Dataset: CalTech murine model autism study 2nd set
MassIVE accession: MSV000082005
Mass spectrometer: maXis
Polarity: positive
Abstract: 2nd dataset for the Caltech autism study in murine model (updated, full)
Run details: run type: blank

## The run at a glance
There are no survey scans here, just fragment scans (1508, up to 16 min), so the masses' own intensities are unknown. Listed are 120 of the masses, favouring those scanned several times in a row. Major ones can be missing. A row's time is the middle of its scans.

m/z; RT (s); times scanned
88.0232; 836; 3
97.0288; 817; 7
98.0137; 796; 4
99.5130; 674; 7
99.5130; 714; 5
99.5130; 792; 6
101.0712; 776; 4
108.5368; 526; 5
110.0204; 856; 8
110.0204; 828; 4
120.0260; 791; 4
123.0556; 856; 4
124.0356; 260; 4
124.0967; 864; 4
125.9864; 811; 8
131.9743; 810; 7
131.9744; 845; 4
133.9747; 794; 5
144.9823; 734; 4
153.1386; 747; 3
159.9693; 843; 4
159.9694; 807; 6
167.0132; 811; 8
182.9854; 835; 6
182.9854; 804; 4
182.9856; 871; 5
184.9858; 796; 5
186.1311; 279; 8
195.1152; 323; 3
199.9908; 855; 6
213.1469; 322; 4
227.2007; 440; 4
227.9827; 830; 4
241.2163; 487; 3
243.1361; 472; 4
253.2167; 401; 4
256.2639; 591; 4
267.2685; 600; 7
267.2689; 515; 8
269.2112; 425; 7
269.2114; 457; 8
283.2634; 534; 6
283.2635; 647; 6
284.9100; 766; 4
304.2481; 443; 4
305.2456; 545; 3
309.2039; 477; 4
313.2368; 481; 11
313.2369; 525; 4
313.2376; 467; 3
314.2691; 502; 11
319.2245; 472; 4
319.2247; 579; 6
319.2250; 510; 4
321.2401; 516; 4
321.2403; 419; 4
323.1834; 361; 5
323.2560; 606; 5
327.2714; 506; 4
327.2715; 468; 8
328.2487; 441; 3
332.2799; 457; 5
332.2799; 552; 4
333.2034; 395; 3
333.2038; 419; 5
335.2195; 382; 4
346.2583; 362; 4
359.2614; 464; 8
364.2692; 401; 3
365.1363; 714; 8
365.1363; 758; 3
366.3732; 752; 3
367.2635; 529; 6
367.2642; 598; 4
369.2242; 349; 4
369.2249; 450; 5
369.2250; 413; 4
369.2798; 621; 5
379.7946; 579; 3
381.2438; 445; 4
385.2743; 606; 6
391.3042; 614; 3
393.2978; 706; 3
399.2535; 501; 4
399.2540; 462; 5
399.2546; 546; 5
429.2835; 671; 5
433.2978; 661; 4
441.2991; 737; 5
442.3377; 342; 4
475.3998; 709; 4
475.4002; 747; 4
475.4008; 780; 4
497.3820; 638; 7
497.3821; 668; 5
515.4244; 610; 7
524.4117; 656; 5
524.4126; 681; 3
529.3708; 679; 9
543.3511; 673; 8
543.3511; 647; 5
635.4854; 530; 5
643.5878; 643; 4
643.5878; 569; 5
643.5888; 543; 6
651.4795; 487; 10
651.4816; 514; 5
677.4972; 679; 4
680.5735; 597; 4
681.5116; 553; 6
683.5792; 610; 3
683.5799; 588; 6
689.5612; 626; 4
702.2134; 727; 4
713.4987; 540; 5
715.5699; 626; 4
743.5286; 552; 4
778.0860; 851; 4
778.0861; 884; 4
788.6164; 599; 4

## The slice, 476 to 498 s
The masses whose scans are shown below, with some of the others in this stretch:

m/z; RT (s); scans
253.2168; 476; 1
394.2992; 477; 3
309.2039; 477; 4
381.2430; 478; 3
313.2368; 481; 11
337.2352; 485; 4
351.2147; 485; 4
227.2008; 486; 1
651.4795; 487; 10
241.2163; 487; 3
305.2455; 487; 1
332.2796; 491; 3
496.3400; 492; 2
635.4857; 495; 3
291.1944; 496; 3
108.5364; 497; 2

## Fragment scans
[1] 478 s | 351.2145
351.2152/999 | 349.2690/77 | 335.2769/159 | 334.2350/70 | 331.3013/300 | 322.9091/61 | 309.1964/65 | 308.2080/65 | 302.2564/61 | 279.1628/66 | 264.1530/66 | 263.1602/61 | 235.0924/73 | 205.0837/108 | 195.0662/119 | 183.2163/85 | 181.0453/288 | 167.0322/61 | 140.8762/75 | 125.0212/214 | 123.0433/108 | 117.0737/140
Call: Ion formula probably C18H32NaO5+. The call may need more than this one scan.

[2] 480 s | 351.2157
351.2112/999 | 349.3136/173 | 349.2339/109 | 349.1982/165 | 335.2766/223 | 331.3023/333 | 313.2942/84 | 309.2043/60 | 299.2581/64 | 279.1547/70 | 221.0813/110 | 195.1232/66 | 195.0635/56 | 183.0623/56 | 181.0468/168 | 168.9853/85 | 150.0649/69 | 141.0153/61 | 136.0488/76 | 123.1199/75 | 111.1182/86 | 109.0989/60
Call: Mass differences fit C2H2O to 309.2043. By mass alone: 111.1182 C8H15+.

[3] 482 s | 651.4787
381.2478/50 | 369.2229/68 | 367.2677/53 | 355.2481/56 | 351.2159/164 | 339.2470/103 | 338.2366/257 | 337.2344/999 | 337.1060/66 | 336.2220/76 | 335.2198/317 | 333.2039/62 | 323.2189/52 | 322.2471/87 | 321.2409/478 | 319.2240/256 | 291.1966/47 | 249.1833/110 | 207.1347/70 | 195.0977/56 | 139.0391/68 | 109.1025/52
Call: Ion formula probably C36H68NaO8+.
Annotated peaks: 109.1025 = C8H13+ | 139.0391 = C7H7O3+ | 207.1347 = C11H20NaO2+ | 249.1833 = C14H26NaO2+ | 291.1966 = C18H27O3+ | 319.2240 = C18H32NaO3+ | 323.2189 = C17H32NaO4+ | 333.2039 = C18H30NaO4+ | 337.2344 = C18H34NaO4+ | 367.2677 = C18H39O7+ | 369.2229 = C18H34NaO6+ | 381.2478 = C18H37O8+

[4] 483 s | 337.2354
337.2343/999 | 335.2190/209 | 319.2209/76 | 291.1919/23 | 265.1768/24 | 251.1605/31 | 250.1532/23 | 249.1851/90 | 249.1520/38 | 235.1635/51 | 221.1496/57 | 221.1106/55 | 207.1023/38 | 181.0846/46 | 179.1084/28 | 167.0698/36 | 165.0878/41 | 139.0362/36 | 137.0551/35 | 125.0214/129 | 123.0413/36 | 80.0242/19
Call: Mass differences fit C2H6O to 291.1919. Tentative formulas, best first: C18H34NaO4+, score 0.09.

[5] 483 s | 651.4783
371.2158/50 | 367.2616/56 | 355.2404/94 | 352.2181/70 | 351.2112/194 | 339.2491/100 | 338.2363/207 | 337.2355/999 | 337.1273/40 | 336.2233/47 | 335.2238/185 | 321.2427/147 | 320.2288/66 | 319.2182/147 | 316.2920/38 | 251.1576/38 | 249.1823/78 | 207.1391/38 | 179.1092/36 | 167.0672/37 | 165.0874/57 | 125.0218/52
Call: Ion formula probably C36H68NaO8+.
Annotated peaks: 125.0218 = C4H6NaO3+ | 249.1823 = C14H26NaO2+ | 335.2238 = C20H31O4+ | 339.2491 = C18H36NaO4+

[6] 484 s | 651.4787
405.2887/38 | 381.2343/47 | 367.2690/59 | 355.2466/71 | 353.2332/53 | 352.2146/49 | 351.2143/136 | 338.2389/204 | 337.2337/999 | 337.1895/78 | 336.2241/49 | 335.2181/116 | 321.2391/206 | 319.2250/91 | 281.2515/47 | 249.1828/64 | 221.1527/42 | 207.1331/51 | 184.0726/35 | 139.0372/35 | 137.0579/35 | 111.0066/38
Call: Ion formula probably C36H68NaO8+.
Annotated peaks: 249.1828 = C14H26NaO2+ | 321.2391 = C18H34NaO3+ | 335.2181 = C18H32NaO4+ | 337.2337 = C18H34NaO4+ | 351.2143 = C18H32NaO5+ | 367.2690 = C18H39O7+

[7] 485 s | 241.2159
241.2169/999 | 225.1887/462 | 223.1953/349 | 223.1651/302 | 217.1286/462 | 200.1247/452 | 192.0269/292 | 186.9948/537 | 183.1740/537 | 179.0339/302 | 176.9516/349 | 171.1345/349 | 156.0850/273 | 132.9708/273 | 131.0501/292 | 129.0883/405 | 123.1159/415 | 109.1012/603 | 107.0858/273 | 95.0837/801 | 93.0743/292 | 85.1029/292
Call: Ion formula probably C15H29O2+. Some main peaks are unassigned, so the spectrum may be mixed.

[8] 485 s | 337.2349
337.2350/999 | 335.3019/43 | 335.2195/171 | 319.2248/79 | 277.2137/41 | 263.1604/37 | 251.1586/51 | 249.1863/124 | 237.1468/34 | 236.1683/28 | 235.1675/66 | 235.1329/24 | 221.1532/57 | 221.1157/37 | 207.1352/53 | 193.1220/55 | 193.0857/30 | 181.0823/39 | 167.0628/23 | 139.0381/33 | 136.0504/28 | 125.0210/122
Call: Mass differences fit H2O to 319.2248, C2H4O2 to 277.2137. Tentative formulas, best first: C18H34NaO4+, score 0.17.

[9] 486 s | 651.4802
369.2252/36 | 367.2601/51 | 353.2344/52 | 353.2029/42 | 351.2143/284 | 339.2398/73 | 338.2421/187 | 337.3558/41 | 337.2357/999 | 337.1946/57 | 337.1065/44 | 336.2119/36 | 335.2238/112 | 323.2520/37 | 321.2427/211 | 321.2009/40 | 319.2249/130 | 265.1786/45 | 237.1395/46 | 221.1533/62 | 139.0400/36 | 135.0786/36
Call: Ion formula probably C36H68NaO8+.
Annotated peaks: 335.2238 = C20H31O4+ | 339.2398 = C16H35O7+ | 351.2143 = C18H32NaO5+ | 353.2344 = C20H33O5+

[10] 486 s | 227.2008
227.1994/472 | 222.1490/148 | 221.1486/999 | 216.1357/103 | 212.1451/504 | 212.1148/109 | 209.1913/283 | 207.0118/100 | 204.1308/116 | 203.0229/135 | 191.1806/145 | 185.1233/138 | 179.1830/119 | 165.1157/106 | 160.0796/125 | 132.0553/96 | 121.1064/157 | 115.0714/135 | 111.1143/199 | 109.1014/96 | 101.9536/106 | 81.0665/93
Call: Ion formula probably C14H27O2+. Some main peaks are unassigned, so the spectrum may be mixed.

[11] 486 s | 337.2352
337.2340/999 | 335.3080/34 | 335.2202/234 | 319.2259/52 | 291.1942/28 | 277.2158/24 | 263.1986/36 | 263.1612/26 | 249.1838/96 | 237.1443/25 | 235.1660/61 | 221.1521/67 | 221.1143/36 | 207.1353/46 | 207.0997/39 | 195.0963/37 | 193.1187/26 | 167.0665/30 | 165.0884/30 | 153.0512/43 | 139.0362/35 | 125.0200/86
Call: Ion formula probably C18H34NaO4+. Another ion of the same compound would help confirm this.
Annotated peaks: 125.0200 = C4H6NaO3+ | 139.0362 = C5H8NaO3+ | 153.0512 = C6H10NaO3+ | 165.0884 = C8H14NaO2+ | 193.1187 = C10H18NaO2+ | 207.0997 = C10H16NaO3+ | 207.1353 = C11H20NaO2+ | 221.1143 = C11H18NaO3+ | 221.1521 = C12H22NaO2+ | 235.1660 = C13H24NaO2+ | 263.1612 = C14H24NaO3+ (C4H10O lost) | 263.1986 = C15H28NaO2+ (C3H6O2 lost) | 291.1942 = C16H28NaO3+ (C2H6O lost) | 319.2259 = C18H32NaO3+ (H2O lost) | 337.2340 = precursor

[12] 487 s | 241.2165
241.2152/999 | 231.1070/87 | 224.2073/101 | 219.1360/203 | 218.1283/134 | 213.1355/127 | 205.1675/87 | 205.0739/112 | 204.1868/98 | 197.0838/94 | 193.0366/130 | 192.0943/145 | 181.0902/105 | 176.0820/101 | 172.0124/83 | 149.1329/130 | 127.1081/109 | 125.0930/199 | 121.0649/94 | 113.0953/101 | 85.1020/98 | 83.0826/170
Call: Ion formula probably C15H29O2+.

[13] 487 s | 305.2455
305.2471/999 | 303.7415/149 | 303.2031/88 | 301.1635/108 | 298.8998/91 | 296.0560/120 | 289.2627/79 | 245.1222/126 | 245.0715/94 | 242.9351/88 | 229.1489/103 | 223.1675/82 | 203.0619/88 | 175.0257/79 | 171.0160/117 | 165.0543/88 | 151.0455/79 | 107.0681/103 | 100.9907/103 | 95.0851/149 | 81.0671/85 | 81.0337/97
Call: Ion formula C18H34NaO2+; adduct and structure open. Another ion of the same compound would help confirm this.

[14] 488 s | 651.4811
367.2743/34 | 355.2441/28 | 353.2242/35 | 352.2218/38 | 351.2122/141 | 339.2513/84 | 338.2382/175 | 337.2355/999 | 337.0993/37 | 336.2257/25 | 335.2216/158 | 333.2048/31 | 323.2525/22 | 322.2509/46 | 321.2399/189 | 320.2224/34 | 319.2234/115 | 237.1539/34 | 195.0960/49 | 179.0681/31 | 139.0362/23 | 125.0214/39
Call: Ion formula probably C36H68NaO8+.
Annotated peaks: 319.2234 = C18H32NaO3+ | 321.2399 = C18H34NaO3+

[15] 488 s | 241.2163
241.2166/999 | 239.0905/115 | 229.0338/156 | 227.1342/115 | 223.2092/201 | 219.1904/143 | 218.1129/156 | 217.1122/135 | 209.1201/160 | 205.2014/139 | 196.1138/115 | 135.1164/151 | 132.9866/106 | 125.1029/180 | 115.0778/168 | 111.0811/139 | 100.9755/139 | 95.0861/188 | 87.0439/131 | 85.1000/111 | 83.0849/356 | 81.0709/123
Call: Ion formula C15H29O2+; adduct and structure open.

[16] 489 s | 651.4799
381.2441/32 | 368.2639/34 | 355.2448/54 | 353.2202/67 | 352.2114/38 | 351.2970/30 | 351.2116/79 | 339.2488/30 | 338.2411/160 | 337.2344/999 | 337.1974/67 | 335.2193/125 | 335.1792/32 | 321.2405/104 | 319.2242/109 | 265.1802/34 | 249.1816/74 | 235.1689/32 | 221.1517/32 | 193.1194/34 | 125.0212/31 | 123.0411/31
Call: Ion formula probably C36H68NaO8+.
Annotated peaks: 249.1816 = C14H26NaO2+ | 319.2242 = C18H32NaO3+ | 335.2193 = C18H32NaO4+ | 337.2344 = C18H34NaO4+ | 353.2202 = C16H33O8+

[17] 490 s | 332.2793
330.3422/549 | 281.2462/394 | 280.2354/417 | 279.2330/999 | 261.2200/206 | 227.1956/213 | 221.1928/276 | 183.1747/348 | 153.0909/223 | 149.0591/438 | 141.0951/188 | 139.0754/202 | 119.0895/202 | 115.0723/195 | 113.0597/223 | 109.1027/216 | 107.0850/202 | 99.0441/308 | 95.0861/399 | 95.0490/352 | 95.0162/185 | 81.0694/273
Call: Ion formula probably C18H38NO4+. This scan alone may not settle the call.

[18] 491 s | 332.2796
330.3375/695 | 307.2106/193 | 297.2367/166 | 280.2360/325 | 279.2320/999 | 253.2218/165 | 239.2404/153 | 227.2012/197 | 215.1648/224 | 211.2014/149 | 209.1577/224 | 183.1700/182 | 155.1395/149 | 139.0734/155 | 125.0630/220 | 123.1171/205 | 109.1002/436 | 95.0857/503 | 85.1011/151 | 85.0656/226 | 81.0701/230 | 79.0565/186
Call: Ion formula probably C18H38NO4+.

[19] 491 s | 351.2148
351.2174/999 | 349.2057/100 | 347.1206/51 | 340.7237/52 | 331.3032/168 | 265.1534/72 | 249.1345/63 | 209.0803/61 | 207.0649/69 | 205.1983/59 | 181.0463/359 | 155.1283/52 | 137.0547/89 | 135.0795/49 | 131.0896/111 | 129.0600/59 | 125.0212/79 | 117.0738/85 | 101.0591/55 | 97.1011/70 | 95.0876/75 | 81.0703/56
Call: Ion formula probably C18H32NaO5+. The call may need more than this one scan.

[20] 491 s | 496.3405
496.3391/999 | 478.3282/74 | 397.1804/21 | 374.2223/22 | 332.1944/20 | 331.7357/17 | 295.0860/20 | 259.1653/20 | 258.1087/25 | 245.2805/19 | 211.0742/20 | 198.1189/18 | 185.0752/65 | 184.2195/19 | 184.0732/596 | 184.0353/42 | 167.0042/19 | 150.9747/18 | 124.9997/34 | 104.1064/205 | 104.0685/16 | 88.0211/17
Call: LPC 16:0, C24H50NO7P, [M+H]+; lysophosphatidylcholine by its class-specific fragments. Branching and the place of the chain on the backbone are not determined.
Annotated peaks: 104.1064 = C5H14NO+ | 124.9997 = C2H6O4P+ | 184.0732 = C5H15NO4P+ | 258.1087 = C8H21NO6P+ | 478.3282 = C24H49NO6P+ (H2O lost) | 496.3391 = precursor

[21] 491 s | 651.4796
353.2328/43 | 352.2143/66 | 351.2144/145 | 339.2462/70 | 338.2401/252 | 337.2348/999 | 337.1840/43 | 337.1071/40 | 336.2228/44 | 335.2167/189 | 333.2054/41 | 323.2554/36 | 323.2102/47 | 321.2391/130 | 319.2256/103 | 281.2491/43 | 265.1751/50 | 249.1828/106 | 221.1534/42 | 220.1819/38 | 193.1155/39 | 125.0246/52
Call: Ion formula probably C36H68NaO8+.
Annotated peaks: 125.0246 = C6H5O3+ | 249.1828 = C14H26NaO2+ | 281.2491 = C18H33O2+ | 321.2391 = C18H34NaO3+ | 337.1840 = C15H29O8+ | 337.2348 = C18H34NaO4+ | 351.2144 = C18H32NaO5+

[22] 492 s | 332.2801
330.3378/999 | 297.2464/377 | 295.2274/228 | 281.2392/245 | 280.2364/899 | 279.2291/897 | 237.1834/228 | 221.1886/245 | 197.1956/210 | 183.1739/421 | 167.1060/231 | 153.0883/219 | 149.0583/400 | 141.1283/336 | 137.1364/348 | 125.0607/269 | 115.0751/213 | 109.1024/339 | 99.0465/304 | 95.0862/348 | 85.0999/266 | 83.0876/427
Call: Ion formula probably C18H38NO4+. This scan alone may not settle the call.

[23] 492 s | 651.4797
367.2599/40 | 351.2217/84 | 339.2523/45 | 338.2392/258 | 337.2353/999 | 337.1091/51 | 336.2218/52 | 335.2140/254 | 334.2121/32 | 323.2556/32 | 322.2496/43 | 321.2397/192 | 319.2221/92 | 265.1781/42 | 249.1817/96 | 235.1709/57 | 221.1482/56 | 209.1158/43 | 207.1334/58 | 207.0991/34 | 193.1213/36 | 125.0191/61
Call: Ion formula probably C36H68NaO8+.
Annotated peaks: 209.1158 = C10H18NaO3+ | 235.1709 = C15H23O2+ | 249.1817 = C14H26NaO2+ | 265.1781 = C14H26NaO3+ | 321.2397 = C18H34NaO3+

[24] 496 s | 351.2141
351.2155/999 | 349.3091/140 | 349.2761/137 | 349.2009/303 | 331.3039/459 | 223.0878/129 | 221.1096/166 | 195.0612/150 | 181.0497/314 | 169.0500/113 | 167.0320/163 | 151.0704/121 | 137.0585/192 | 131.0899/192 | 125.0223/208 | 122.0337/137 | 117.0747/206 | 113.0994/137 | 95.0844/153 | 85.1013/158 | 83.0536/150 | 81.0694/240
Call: Ion formula probably C18H32NaO5+. The call may need more than this one scan.

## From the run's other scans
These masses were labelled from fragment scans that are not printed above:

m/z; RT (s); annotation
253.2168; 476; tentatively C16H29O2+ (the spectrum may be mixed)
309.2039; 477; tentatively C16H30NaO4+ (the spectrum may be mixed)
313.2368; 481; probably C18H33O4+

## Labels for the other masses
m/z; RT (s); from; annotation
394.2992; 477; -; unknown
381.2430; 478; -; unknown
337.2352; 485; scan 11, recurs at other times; tentatively C18H34NaO4+ (perhaps background, or a peak's tail)
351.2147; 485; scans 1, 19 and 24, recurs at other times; tentatively C18H32NaO5+ (perhaps background, or a peak's tail)
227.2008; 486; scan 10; tentatively C14H27O2+ (the spectrum may be mixed)
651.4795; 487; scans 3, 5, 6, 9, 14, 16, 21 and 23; tentatively C36H68NaO8+
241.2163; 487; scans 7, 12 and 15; tentatively C15H29O2+ (the spectrum may be mixed)
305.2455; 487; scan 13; probably C18H34NaO2+
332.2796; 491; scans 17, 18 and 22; tentatively C18H38NO4+
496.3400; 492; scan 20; LPC 16:0, C24H50NO7P [M+H]+
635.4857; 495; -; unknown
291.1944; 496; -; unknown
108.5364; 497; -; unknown